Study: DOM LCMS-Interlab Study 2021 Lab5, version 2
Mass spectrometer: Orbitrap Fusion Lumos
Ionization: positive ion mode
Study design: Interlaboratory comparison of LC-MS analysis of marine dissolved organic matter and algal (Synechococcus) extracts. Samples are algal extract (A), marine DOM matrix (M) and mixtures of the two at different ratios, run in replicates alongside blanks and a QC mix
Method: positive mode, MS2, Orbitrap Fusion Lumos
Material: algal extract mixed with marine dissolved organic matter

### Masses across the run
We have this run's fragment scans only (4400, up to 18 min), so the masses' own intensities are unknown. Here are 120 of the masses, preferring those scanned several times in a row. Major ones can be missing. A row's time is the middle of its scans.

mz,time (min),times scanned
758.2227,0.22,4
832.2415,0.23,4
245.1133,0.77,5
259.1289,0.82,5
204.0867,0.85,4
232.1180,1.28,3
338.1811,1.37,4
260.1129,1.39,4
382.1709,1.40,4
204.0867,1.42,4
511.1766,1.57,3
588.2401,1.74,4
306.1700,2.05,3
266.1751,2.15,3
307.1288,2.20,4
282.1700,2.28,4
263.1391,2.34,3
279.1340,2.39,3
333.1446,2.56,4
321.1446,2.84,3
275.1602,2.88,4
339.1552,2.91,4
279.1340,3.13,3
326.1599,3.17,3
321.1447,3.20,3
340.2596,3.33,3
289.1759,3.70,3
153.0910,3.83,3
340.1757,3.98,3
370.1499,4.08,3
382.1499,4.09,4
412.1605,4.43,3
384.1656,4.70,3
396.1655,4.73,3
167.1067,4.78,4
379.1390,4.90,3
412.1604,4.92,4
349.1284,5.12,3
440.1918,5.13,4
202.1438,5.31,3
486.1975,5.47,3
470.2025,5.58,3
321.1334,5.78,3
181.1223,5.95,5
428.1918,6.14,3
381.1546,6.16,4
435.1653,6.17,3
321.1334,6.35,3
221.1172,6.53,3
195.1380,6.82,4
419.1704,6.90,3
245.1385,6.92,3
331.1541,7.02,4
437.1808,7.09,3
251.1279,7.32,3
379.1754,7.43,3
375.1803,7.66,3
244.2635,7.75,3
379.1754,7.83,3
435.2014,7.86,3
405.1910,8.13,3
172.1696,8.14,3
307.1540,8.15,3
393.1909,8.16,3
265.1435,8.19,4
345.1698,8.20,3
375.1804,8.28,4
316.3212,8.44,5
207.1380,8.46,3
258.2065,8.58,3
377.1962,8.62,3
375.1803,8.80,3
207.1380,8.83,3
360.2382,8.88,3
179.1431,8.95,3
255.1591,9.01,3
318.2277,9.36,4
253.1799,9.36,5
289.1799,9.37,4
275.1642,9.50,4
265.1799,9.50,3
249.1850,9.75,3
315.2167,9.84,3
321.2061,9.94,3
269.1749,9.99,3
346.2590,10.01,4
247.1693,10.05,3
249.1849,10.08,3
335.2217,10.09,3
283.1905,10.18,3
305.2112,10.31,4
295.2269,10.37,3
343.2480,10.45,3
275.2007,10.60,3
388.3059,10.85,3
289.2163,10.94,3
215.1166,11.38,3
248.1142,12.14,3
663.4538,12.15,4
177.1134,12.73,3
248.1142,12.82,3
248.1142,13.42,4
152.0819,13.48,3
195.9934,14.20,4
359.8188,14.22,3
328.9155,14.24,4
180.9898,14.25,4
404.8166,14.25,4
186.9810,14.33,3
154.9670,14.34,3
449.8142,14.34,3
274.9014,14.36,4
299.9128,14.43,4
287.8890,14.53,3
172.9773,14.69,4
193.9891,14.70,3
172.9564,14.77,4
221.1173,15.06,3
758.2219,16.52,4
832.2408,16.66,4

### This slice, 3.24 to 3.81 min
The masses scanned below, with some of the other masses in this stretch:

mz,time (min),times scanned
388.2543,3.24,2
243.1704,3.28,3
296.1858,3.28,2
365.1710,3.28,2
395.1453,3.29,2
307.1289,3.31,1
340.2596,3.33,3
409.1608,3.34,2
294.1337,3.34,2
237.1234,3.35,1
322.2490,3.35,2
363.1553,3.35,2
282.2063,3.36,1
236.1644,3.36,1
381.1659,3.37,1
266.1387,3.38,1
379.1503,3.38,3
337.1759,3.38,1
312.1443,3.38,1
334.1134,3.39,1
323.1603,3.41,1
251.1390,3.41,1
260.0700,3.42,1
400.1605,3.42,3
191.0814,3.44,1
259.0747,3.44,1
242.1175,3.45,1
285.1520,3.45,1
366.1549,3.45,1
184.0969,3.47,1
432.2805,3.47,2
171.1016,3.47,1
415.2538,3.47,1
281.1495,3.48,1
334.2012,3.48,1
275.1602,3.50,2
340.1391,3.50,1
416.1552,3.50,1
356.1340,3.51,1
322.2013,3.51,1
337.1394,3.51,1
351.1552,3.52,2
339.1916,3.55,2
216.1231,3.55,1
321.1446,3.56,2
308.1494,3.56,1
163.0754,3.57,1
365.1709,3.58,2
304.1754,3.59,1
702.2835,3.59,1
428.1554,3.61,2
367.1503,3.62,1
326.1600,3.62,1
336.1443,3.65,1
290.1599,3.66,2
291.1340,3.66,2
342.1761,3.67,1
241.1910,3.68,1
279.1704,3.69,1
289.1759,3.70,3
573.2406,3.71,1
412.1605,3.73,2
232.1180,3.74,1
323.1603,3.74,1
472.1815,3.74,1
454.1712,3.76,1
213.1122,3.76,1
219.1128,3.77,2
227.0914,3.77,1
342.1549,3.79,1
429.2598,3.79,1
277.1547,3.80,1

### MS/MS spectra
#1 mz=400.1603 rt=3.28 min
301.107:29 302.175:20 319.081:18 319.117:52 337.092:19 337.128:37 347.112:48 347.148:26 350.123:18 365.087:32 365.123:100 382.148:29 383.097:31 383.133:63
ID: Ion formula C18H26NO9+; adduct and structure open.
Assigned peaks:
m/z 383.133 C18H23O9+ (loss of NH3)
m/z 382.148 C18H24NO8+ (loss of H2O)
m/z 365.123 C18H21O8+ (loss of H2O + NH3)
m/z 350.123 C17H20NO7+
m/z 347.112 C18H19O7+ (loss of 2 H2O + NH3)
m/z 337.128 C17H21O7+ (loss of CH5NO2)
m/z 337.092 C16H17O8+
m/z 319.117 C17H19O6+
m/z 319.081 C16H15O7+
m/z 301.107 C17H17O5+

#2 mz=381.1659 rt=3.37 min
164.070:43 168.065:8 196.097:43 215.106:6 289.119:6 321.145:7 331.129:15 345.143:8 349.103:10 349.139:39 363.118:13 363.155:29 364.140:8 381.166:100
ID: Ion formula C18H25N2O7+; adduct and structure open.
Assigned peaks:
m/z 381.166 C18H25N2O7+ precursor
m/z 363.155 C18H23N2O6+ (loss of H2O)
m/z 349.139 C17H21N2O6+ (loss of CH4O)
m/z 345.143 C18H21N2O5+ (loss of 2 H2O)
m/z 331.129 C17H19N2O5+
m/z 321.145 C16H21N2O5+ (loss of C2H4O2)
m/z 215.106 C14H15O2+
m/z 196.097 C10H14NO3+
m/z 168.065 C8H10NO3+
m/z 164.070 C9H10NO2+

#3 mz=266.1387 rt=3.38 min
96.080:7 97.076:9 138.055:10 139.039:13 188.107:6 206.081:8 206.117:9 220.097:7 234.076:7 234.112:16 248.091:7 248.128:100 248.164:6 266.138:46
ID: Ion formula C14H20NO4+; adduct and structure open.
Assigned peaks:
m/z 266.138 C14H20NO4+ precursor
m/z 248.128 C14H18NO3+ (loss of H2O)
m/z 234.112 C13H16NO3+ (loss of CH4O)
m/z 220.097 C12H14NO3+ (loss of C2H6O)
m/z 206.117 C12H16NO2+ (loss of C2H4O2)
m/z 206.081 C11H12NO3+ (loss of C3H8O)
m/z 188.107 C12H14NO+ (loss of C2H6O3)
m/z 139.039 C7H7O3+
m/z 138.055 C7H8NO2+
m/z 96.080 C6H10N+

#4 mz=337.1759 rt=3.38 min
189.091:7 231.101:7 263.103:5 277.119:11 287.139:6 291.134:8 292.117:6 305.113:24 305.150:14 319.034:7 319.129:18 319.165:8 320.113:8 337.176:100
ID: Ion formula probably C17H25N2O5+. This spectrum alone may not be enough to confirm it.
Assigned peaks:
m/z 337.176 C17H25N2O5+ precursor
m/z 319.165 C17H23N2O4+ (loss of H2O)
m/z 305.150 C16H21N2O4+ (loss of CH4O)
m/z 292.117 C15H18NO5+ (loss of C2H7N)
m/z 291.134 C15H19N2O4+ (loss of C2H6O)
m/z 287.139 C16H19N2O3+
m/z 231.101 C14H15O3+
m/z 189.091 C12H13O2+

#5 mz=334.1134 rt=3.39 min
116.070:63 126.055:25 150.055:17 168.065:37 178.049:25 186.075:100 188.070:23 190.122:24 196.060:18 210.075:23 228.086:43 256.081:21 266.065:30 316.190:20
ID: Ion formula probably C13H20NO9+.
Assigned peaks:
m/z 266.065 C12H12NO6+
m/z 256.081 C11H14NO6+ (loss of C2H6O3)
m/z 228.086 C10H14NO5+
m/z 210.075 C10H12NO4+
m/z 196.060 C9H10NO4+
m/z 188.070 C11H10NO2+
m/z 186.075 C8H12NO4+
m/z 178.049 C9H8NO3+
m/z 168.065 C8H10NO3+
m/z 150.055 C8H8NO2+
m/z 126.055 C6H8NO2+
m/z 116.070 C5H10NO2+

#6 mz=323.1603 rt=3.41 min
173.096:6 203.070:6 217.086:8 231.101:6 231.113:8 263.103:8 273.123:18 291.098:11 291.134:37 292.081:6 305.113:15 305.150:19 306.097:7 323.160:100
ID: Ion formula C16H23N2O5+; adduct and structure open.
Assigned peaks:
m/z 323.160 C16H23N2O5+ precursor
m/z 305.150 C16H21N2O4+ (loss of H2O)
m/z 291.134 C15H19N2O4+ (loss of CH4O)
m/z 273.123 C15H17N2O3+
m/z 263.103 C13H15N2O4+ (loss of C3H8O)
m/z 231.113 C13H15N2O2+ (loss of C3H8O3)
m/z 231.101 C14H15O3+ (loss of C2H8N2O2)
m/z 217.086 C13H13O3+
m/z 203.070 C12H11O3+
m/z 173.096 C12H13O+

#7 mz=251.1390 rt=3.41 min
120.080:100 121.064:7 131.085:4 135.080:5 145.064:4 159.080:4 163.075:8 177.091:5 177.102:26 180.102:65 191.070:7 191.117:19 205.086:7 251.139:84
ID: Ion C13H19N2O3+, likely [M+H]+ of C13H18N2O3; structure open. Likely class: Carboxylic acids and derivatives.
Assigned peaks:
m/z 251.139 C13H19N2O3+ precursor
m/z 205.086 C12H13O3+ (loss of CH6N2)
m/z 191.117 C11H15N2O+ (loss of C2H4O2)
m/z 191.070 C11H11O3+ (loss of C2H8N2)
m/z 180.102 C10H14NO2+ (loss of C3H5NO)
m/z 177.102 C10H13N2O+ (loss of C3H6O2)
m/z 177.091 C11H13O2+ (loss of C2H6N2O)
m/z 163.075 C10H11O2+ (loss of C3H8N2O)
m/z 159.080 C11H11O+ (loss of C2H8N2O2)
m/z 145.064 C10H9O+
m/z 135.080 C9H11O+
m/z 131.085 C10H11+
m/z 121.064 C8H9O+
m/z 120.080 C8H10N+
Chance of each structure for C13H18N2O3 [M+H]+:
COC(=O)C(Cc1ccccc1)NC(=O)C(C)N: 22%
other: 78%

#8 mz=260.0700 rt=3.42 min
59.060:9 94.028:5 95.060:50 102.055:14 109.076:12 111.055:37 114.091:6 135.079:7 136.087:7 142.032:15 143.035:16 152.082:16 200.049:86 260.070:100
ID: Ion C9H14N3O4S+, likely [M+H]+ of C9H13N3O4S; structure open.
Assigned peaks:
m/z 260.070 C9H14N3O4S+ precursor
m/z 200.049 C7H10N3O2S+ (loss of C2H4O2)
m/z 152.082 C7H10N3O+
m/z 142.032 C6H8NOS+
m/z 136.087 C7H10N3+
m/z 114.091 C6H12NO+
m/z 111.055 C5H7N2O+
m/z 109.076 C6H9N2+
m/z 102.055 C4H8NO2+
m/z 95.060 C5H7N2+
m/z 94.028 C5H4NO+
m/z 59.060 C2H7N2+

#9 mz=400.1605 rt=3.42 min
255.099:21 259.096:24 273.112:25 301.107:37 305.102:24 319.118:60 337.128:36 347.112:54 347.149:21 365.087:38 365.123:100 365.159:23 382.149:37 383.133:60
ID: Ion formula C18H26NO9+; adduct and structure open.
Assigned peaks:
m/z 383.133 C18H23O9+ (loss of NH3)
m/z 382.149 C18H24NO8+ (loss of H2O)
m/z 365.123 C18H21O8+ (loss of H2O + NH3)
m/z 347.112 C18H19O7+ (loss of 2 H2O + NH3)
m/z 337.128 C17H21O7+ (loss of CH5NO2)
m/z 319.118 C17H19O6+
m/z 305.102 C16H17O6+
m/z 301.107 C17H17O5+
m/z 273.112 C16H17O4+
m/z 259.096 C15H15O4+

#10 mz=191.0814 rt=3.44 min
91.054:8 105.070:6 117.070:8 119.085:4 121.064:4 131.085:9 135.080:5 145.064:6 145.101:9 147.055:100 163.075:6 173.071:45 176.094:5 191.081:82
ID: Ion C10H11N2O2+, likely [M+H]+ of C10H10N2O2; structure open.
Assigned peaks:
m/z 191.081 C10H11N2O2+ precursor
m/z 173.071 C10H9N2O+ (loss of H2O)
m/z 147.055 C8H7N2O+ (loss of C2H4O)
m/z 135.080 C9H11O+ (loss of CN2O)
m/z 121.064 C8H9O+ (loss of C2H2N2O)
m/z 119.085 C9H11+ (loss of CN2O2)
m/z 117.070 C9H9+ (loss of CH2N2O2)
m/z 105.070 C8H9+ (loss of C2H2N2O2)
m/z 91.054 C7H7+
Chance of each structure for C10H10N2O2 [M+H]+:
3-(2-Hydroxyethyl)quinazolin-4(3H)-one, O=c1c2ccccc2ncn1CCO: 10%
2-[(1S)-1-hydroxyethyl]-1H-quinazolin-4-one, CC(O)c1nc(O)c2ccccc2n1: 5%
other: 85%

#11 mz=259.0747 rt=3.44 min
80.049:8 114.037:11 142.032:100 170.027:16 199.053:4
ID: Ion C10H15N2O4S+, likely [M+H]+ of C10H14N2O4S; structure open. Likely class: Carboxylic acids and derivatives.
Assigned peaks:
m/z 199.053 C8H11N2O2S+ (loss of C2H4O2)
m/z 170.027 C7H8NO2S+ (loss of C3H7NO2)
m/z 142.032 C6H8NOS+
m/z 114.037 C5H8NS+
m/z 80.049 C5H6N+

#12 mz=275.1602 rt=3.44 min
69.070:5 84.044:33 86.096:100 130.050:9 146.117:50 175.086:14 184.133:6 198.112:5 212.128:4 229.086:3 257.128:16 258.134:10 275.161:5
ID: Level 3: related to the [M+H]+ ion of gamma-Glutamylleucine, CC(C)CC(NC(=O)CCC(N)C(=O)O)C(=O)O, with +CH2 (+14.0157 Da). That gives C12H22N2O5 ([M+H]+). Reads as one more CH2 (methylated form or homolog). The scaffold is a hypothesis.
Assigned peaks:
m/z 275.161 C12H23N2O5+ precursor
m/z 258.134 C12H20NO5+ (loss of NH3)
m/z 212.128 C11H18NO3+ (loss of CH5NO2)
m/z 198.112 C10H16NO3+ (loss of C2H7NO2)
m/z 184.133 C10H18NO2+ (loss of C2H5NO3)
m/z 146.117 C7H16NO2+
m/z 130.050 C5H8NO3+
m/z 86.096 C5H12N+
m/z 84.044 C4H6NO+

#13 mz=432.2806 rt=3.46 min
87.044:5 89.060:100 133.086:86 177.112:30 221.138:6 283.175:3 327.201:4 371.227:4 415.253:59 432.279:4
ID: Likely Nonaethylene glycol, OCCOCCOCCOCCOCCOCCOCCOCCOCCO (C18H38O10, [M+NH4]+).
Assigned peaks:
m/z 432.279 C18H42NO10+ precursor
m/z 415.253 C18H39O10+ (loss of NH3)
m/z 371.227 C16H35O9+ (piece *OCCOCCOCCOCCOCCOCCOCCOCCO)
m/z 327.201 C14H31O8+ (piece *OCCOCCOCCOCCOCCOCCOCCO)
m/z 221.138 C10H21O5+ (piece *CCOCCOCCOCCOCCO)
m/z 177.112 C8H17O4+ (piece *CCOCCOCCOCCO)
m/z 133.086 C6H13O3+ (piece *CCOCCOCCO)
m/z 89.060 C4H9O2+ (piece *CCOCCO)
m/z 87.044 C4H7O2+
Chance of each structure for C18H38O10 [M+NH4]+:
Nonaethylene glycol, OCCOCCOCCOCCOCCOCCOCCOCCOCCO: 88%
other: 12%

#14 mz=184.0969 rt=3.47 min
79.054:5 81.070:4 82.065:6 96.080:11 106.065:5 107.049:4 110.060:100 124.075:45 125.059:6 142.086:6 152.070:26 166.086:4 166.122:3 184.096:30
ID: Ion C9H14NO3+, likely [M+H]+ of C9H13NO3; structure open.
Assigned peaks:
m/z 184.096 C9H14NO3+ precursor
m/z 152.070 C8H10NO2+ (loss of CH4O)
m/z 142.086 C7H12NO2+ (loss of C2H2O)
m/z 125.059 C7H9O2+ (loss of C2H5NO)
m/z 124.075 C7H10NO+ (loss of C2H4O2)
m/z 110.060 C6H8NO+ (loss of C3H6O2)
m/z 106.065 C7H8N+ (loss of C2H6O3)
m/z 96.080 C6H10N+ (loss of C3H4O3)
m/z 82.065 C5H8N+
m/z 81.070 C6H9+
m/z 79.054 C6H7+

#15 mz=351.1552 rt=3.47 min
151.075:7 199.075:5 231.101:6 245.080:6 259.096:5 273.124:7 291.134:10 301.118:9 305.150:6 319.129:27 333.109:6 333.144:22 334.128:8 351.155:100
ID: Ion formula C17H23N2O6+; adduct and structure open.
Assigned peaks:
m/z 351.155 C17H23N2O6+ precursor
m/z 334.128 C17H20NO6+ (loss of NH3)
m/z 333.144 C17H21N2O5+ (loss of H2O)
m/z 319.129 C16H19N2O5+ (loss of CH4O)
m/z 301.118 C16H17N2O4+
m/z 291.134 C15H19N2O4+ (loss of C2H4O2)
m/z 273.124 C15H17N2O3+ (loss of C2H6O3)
m/z 259.096 C15H15O4+ (loss of C2H8N2O2)
m/z 245.080 C14H13O4+
m/z 231.101 C14H15O3+
m/z 199.075 C13H11O2+
m/z 151.075 C9H11O2+

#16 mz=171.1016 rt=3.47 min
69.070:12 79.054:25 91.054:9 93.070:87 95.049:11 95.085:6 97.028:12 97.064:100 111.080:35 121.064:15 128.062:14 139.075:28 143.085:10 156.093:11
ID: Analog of Methyl jasmonate (CCC=CCC1C(=O)CCC1CC(=O)OC); mass difference -54.0470, -C4H6. Formula C9H14O3, [M+H]+. Treat the relationship as a lead only.
Assigned peaks:
m/z 139.075 C8H11O2+ (loss of CH4O)
m/z 121.064 C8H9O+
m/z 111.080 C7H11O+ (loss of C2H4O2)
m/z 97.064 C6H9O+ (loss of C3H6O2)
m/z 97.028 C5H5O2+ (loss of C4H10O)
m/z 95.085 C7H11+ (loss of C2H4O3)
m/z 95.049 C6H7O+ (loss of C3H8O2)
m/z 93.070 C7H9+ (loss of C2H6O3)
m/z 91.054 C7H7+
m/z 79.054 C6H7+ (loss of C3H8O3)
m/z 69.070 C5H9+

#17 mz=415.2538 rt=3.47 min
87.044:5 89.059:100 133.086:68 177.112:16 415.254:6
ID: Elutes with scan 13, and the two masses fit one molecule, C18H38O10, as [M+NH4]+ there and [M+H]+ here. Formula C18H38O10, ion [M+H]+. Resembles Nonaethylene glycol (C(COCCOCCOCCOCCOCCOCCOCCO)OCCO) but not peak for peak; possibly an isomer.
Assigned peaks:
m/z 415.254 C18H39O10+ precursor
m/z 177.112 C8H17O4+
m/z 133.086 C6H13O3+
m/z 89.059 C4H9O2+
m/z 87.044 C4H7O2+

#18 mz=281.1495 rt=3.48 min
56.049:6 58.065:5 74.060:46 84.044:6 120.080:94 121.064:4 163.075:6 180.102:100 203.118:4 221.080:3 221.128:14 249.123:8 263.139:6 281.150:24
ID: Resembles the [M+H]+ spectrum of H-Thr-Phe-OH (CC(O)C(N)C(=O)NC(Cc1ccccc1)C(=O)O, m/z 267.1339); the precursor differs by +CH2. So [M+H]+ of C14H20N2O4. The formula is firmer than the structure.
Assigned peaks:
m/z 281.150 C14H21N2O4+ precursor
m/z 263.139 C14H19N2O3+ (loss of H2O)
m/z 249.123 C13H17N2O3+ (loss of CH4O)
m/z 221.128 C12H17N2O2+ (loss of C2H4O2)
m/z 203.118 C12H15N2O+ (loss of C2H6O3)
m/z 180.102 C10H14NO2+
m/z 163.075 C10H11O2+
m/z 120.080 C8H10N+
m/z 84.044 C4H6NO+
m/z 74.060 C3H8NO+
m/z 58.065 C3H8N+
m/z 56.049 C3H6N+

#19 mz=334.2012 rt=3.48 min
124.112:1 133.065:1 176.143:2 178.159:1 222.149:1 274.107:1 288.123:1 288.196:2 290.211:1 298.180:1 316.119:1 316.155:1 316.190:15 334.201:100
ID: Ion C19H28NO4+, likely [M+H]+ of C19H27NO4; structure open.
Assigned peaks:
m/z 334.201 C19H28NO4+ precursor
m/z 316.190 C19H26NO3+ (loss of H2O)
m/z 298.180 C19H24NO2+ (loss of 2 H2O)
m/z 290.211 C18H28NO2+ (loss of CO2)
m/z 288.196 C18H26NO2+ (loss of CH2O2)
m/z 222.149 C13H20NO2+
m/z 178.159 C12H20N+
m/z 176.143 C12H18N+
m/z 133.065 C9H9O+
m/z 124.112 C8H14N+

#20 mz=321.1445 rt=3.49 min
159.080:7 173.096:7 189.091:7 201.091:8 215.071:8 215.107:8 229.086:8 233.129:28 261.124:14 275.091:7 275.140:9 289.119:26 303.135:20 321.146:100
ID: Ion formula C16H21N2O5+; adduct and structure open.
Assigned peaks:
m/z 321.146 C16H21N2O5+ precursor
m/z 275.091 C15H15O5+ (loss of CH6N2)
m/z 233.129 C13H17N2O2+ (loss of C3H4O3)
m/z 229.086 C14H13O3+ (loss of C2H8N2O2)
m/z 215.107 C14H15O2+
m/z 215.071 C13H11O3+
m/z 201.091 C13H13O2+
m/z 189.091 C12H13O2+
m/z 173.096 C12H13O+
m/z 159.080 C11H11O+

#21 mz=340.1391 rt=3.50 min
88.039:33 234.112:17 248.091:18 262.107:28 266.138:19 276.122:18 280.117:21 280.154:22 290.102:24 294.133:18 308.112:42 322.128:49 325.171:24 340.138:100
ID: Ion formula C16H22NO7+; adduct and structure open.
Assigned peaks:
m/z 340.138 C16H22NO7+ precursor
m/z 322.128 C16H20NO6+ (loss of H2O)
m/z 308.112 C15H18NO6+ (loss of CH4O)
m/z 294.133 C15H20NO5+ (loss of CH2O2)
m/z 290.102 C15H16NO5+
m/z 280.117 C14H18NO5+ (loss of C2H4O2)
m/z 276.122 C15H18NO4+ (loss of CH2O2 + H2O)
m/z 266.138 C14H20NO4+ (loss of C2H2O3)
m/z 262.107 C14H16NO4+ (loss of C2H6O3)
m/z 248.091 C13H14NO4+ (loss of C3H8O3)
m/z 234.112 C13H16NO3+
m/z 88.039 C3H6NO2+

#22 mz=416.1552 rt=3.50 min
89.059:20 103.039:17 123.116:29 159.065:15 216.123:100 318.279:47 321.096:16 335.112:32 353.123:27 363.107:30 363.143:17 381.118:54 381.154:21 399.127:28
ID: Ion formula C18H26NO10+; adduct and structure open.
Assigned peaks:
m/z 399.127 C18H23O10+ (loss of NH3)
m/z 381.118 C18H21O9+ (loss of H2O + NH3)
m/z 363.107 C18H19O8+ (loss of 2 H2O + NH3)
m/z 353.123 C17H21O8+ (loss of CH5NO2)
m/z 335.112 C17H19O7+
m/z 321.096 C16H17O7+
m/z 216.123 C10H18NO4+
m/z 159.065 C7H11O4+
m/z 123.116 C9H15+
m/z 103.039 C4H7O3+
m/z 89.059 C4H9O2+

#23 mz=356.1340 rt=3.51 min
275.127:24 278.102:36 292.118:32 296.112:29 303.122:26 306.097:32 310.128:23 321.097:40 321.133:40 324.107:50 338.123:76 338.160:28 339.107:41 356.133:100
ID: Ion formula C16H22NO8+; adduct and structure open.
Assigned peaks:
m/z 356.133 C16H22NO8+ precursor
m/z 339.107 C16H19O8+ (loss of NH3)
m/z 338.123 C16H20NO7+ (loss of H2O)
m/z 324.107 C15H18NO7+ (loss of CH4O)
m/z 321.097 C16H17O7+ (loss of H2O + NH3)
m/z 310.128 C15H20NO6+ (loss of CH2O2)
m/z 306.097 C15H16NO6+
m/z 296.112 C14H18NO6+ (loss of C2H4O2)
m/z 292.118 C15H18NO5+ (loss of CH2O2 + H2O)
m/z 278.102 C14H16NO5+ (loss of C2H6O3)

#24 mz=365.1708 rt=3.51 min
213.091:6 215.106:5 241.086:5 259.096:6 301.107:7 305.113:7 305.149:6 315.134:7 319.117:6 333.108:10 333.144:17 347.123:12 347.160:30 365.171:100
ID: Ion formula C18H25N2O6+; adduct and structure open.
Assigned peaks:
m/z 365.171 C18H25N2O6+ precursor
m/z 347.160 C18H23N2O5+ (loss of H2O)
m/z 333.144 C17H21N2O5+ (loss of CH4O)
m/z 319.117 C17H19O6+ (loss of CH6N2)
m/z 315.134 C17H19N2O4+
m/z 305.149 C16H21N2O4+ (loss of C2H4O2)
m/z 305.113 C15H17N2O5+ (loss of C3H8O)
m/z 301.107 C17H17O5+
m/z 259.096 C15H15O4+
m/z 241.086 C15H13O3+
m/z 215.106 C14H15O2+
m/z 213.091 C14H13O2+

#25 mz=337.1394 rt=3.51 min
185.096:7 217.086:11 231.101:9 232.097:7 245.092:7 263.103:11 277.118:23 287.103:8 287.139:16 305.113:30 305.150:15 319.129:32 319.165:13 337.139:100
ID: Ion formula C16H21N2O6+; adduct and structure open.
Assigned peaks:
m/z 337.139 C16H21N2O6+ precursor
m/z 319.129 C16H19N2O5+ (loss of H2O)
m/z 305.113 C15H17N2O5+ (loss of CH4O)
m/z 287.103 C15H15N2O4+
m/z 277.118 C14H17N2O4+ (loss of C2H4O2)
m/z 245.092 C13H13N2O3+ (loss of C3H8O3)
m/z 232.097 C13H14NO3+
m/z 231.101 C14H15O3+
m/z 217.086 C13H13O3+
m/z 185.096 C13H13O+

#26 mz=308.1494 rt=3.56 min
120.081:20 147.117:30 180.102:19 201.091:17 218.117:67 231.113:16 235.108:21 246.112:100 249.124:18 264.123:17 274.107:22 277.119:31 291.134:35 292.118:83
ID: Ion formula probably C16H22NO5+.
Assigned peaks:
m/z 292.118 C15H18NO5+ (loss of CH4)
m/z 274.107 C15H16NO4+
m/z 264.123 C14H18NO4+ (loss of C2H4O)
m/z 246.112 C14H16NO3+ (loss of C2H6O2)
m/z 218.117 C13H16NO2+ (loss of C3H6O3)
m/z 201.091 C13H13O2+
m/z 180.102 C10H14NO2+
m/z 147.117 C11H15+
m/z 120.081 C8H10N+

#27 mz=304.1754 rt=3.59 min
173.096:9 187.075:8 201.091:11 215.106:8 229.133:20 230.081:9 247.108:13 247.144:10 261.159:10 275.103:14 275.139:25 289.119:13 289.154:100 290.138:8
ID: Ion formula C14H26NO6+; adduct and structure open. This scan alone may not settle the call.

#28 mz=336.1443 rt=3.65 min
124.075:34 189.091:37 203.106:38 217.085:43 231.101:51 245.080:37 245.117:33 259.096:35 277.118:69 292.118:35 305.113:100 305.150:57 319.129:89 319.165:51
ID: Ion formula probably C17H22NO6+.
Assigned peaks:
m/z 292.118 C15H18NO5+ (loss of C2H4O)
m/z 259.096 C15H15O4+ (loss of C2H7NO2)
m/z 245.117 C15H17O3+ (loss of C2H5NO3)
m/z 245.080 C14H13O4+ (loss of C3H9NO2)
m/z 231.101 C14H15O3+
m/z 217.085 C13H13O3+
m/z 203.106 C13H15O2+
m/z 189.091 C12H13O2+

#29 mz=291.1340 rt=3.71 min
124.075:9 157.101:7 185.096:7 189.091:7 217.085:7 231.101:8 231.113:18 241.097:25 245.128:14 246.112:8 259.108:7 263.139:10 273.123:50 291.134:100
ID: Ion formula C15H19N2O4+; adduct and structure open.
Assigned peaks:
m/z 291.134 C15H19N2O4+ precursor
m/z 273.123 C15H17N2O3+ (loss of H2O)
m/z 263.139 C14H19N2O3+ (loss of CO)
m/z 259.108 C14H15N2O3+ (loss of CH4O)
m/z 246.112 C14H16NO3+ (loss of CH3NO)
m/z 245.128 C14H17N2O2+ (loss of CH2O2)
m/z 241.097 C14H13N2O2+
m/z 231.113 C13H15N2O2+ (loss of C2H4O2)
m/z 231.101 C14H15O3+ (loss of CH4N2O)
m/z 217.085 C13H13O3+ (loss of C2H6N2O)
m/z 189.091 C12H13O2+
m/z 185.096 C13H13O+
m/z 157.101 C12H13+
m/z 124.075 C7H10NO+

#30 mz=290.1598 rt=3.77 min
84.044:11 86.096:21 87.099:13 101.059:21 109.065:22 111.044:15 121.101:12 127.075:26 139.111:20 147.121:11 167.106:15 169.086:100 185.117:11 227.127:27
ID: Ion formula C13H24NO6+; adduct and structure open.
Assigned peaks:
m/z 227.127 C12H19O4+ (loss of CH5NO2)
m/z 185.117 C10H17O3+
m/z 169.086 C9H13O3+
m/z 167.106 C10H15O2+
m/z 139.111 C9H15O+
m/z 127.075 C7H11O2+
m/z 121.101 C9H13+
m/z 111.044 C6H7O2+
m/z 109.065 C7H9O+
m/z 101.059 C5H9O2+

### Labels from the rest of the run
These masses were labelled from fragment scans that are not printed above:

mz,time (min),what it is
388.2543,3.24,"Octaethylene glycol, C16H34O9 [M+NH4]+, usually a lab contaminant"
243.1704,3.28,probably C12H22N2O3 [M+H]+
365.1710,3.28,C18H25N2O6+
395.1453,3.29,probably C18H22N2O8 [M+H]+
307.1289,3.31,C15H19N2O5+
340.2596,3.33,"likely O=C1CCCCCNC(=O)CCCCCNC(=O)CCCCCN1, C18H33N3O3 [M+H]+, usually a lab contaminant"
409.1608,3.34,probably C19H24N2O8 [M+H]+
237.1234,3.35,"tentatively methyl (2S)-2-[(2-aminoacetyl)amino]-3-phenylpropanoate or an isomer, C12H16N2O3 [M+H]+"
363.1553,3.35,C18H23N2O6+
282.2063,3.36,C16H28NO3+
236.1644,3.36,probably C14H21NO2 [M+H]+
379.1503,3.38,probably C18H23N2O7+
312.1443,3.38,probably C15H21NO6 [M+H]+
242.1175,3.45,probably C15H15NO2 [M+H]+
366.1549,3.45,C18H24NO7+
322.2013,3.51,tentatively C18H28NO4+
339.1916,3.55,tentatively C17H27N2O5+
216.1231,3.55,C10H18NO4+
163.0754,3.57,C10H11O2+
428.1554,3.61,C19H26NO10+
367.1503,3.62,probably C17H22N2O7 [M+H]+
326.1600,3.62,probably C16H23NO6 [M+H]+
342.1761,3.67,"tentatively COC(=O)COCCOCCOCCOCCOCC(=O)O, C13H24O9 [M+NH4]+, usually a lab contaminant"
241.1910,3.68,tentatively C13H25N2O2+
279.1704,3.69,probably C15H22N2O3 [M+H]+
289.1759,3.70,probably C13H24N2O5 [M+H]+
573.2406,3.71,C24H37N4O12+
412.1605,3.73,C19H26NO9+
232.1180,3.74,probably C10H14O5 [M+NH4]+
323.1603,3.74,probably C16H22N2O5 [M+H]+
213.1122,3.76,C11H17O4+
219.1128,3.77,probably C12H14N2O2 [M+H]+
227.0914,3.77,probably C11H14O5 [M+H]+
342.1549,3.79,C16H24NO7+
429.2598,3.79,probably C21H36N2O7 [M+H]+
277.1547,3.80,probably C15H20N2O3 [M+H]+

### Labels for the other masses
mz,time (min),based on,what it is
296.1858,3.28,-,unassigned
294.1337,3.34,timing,probably [M+H-H2O]+ of the molecule that gives 312.1443 (C15H21NO6)
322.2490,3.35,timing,"probably [M+H-H2O]+ of the molecule that gives 340.2596 (likely O=C1CCCCCNC(=O)CCCCCNC(=O)CCCCCN1), usually a lab contaminant"
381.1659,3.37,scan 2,C18H25N2O7+
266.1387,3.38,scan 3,C14H20NO4+
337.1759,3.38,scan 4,tentatively C17H25N2O5+
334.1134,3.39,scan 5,tentatively C13H20NO9+
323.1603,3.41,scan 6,C16H23N2O5+
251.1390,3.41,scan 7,probably C13H18N2O3 [M+H]+
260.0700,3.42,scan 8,probably C9H13N3O4S [M+H]+
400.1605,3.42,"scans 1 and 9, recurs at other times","C18H26NO9+ (perhaps background, or a peak's tail)"
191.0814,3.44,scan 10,probably C10H10N2O2 [M+H]+
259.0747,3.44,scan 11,probably C10H14N2O4S [M+H]+
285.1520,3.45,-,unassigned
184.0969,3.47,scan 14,probably C9H13NO3 [M+H]+
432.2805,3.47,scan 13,"likely Nonaethylene glycol, C18H38O10 [M+NH4]+, usually a lab contaminant"
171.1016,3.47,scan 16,probably C9H14O3 [M+H]+
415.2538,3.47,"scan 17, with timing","probably [M+H]+ of the molecule that gives 432.2805 (likely Nonaethylene glycol), usually a lab contaminant"
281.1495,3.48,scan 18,probably C14H20N2O4 [M+H]+
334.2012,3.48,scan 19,probably C19H27NO4 [M+H]+
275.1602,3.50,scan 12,probably C12H22N2O5 [M+H]+
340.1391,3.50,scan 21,C16H22NO7+
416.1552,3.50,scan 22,C18H26NO10+
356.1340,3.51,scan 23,C16H22NO8+
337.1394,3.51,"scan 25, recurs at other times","C16H21N2O6+ (perhaps background, or a peak's tail)"
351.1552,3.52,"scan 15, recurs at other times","C17H23N2O6+ (perhaps background, or a peak's tail)"
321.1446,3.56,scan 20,C16H21N2O5+
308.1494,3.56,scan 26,tentatively C16H22NO5+
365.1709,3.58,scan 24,C18H25N2O6+
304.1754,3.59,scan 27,probably C14H26NO6+
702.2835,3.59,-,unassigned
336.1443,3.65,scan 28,tentatively C17H22NO6+
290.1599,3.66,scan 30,C13H24NO6+
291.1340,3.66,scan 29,C15H19N2O4+
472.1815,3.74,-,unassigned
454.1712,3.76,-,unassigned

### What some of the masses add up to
- At 3.33 min, 2 masses probably come from one molecule, likely O=C1CCCCCNC(=O)CCCCCNC(=O)CCCCCN1 (C18H33N3O3), usually a lab contaminant: 340.2596 [M+H]+ and 322.2490 [M+H-H2O]+.
- At 3.38 min, 2 masses probably come from one molecule, C15H21NO6: 312.1443 [M+H]+ and 294.1337 [M+H-H2O]+.
- At 3.47 min, 2 masses probably come from one molecule, likely Nonaethylene glycol (C18H38O10), usually a lab contaminant: 432.2805 [M+NH4]+ and 415.2538 [M+H]+.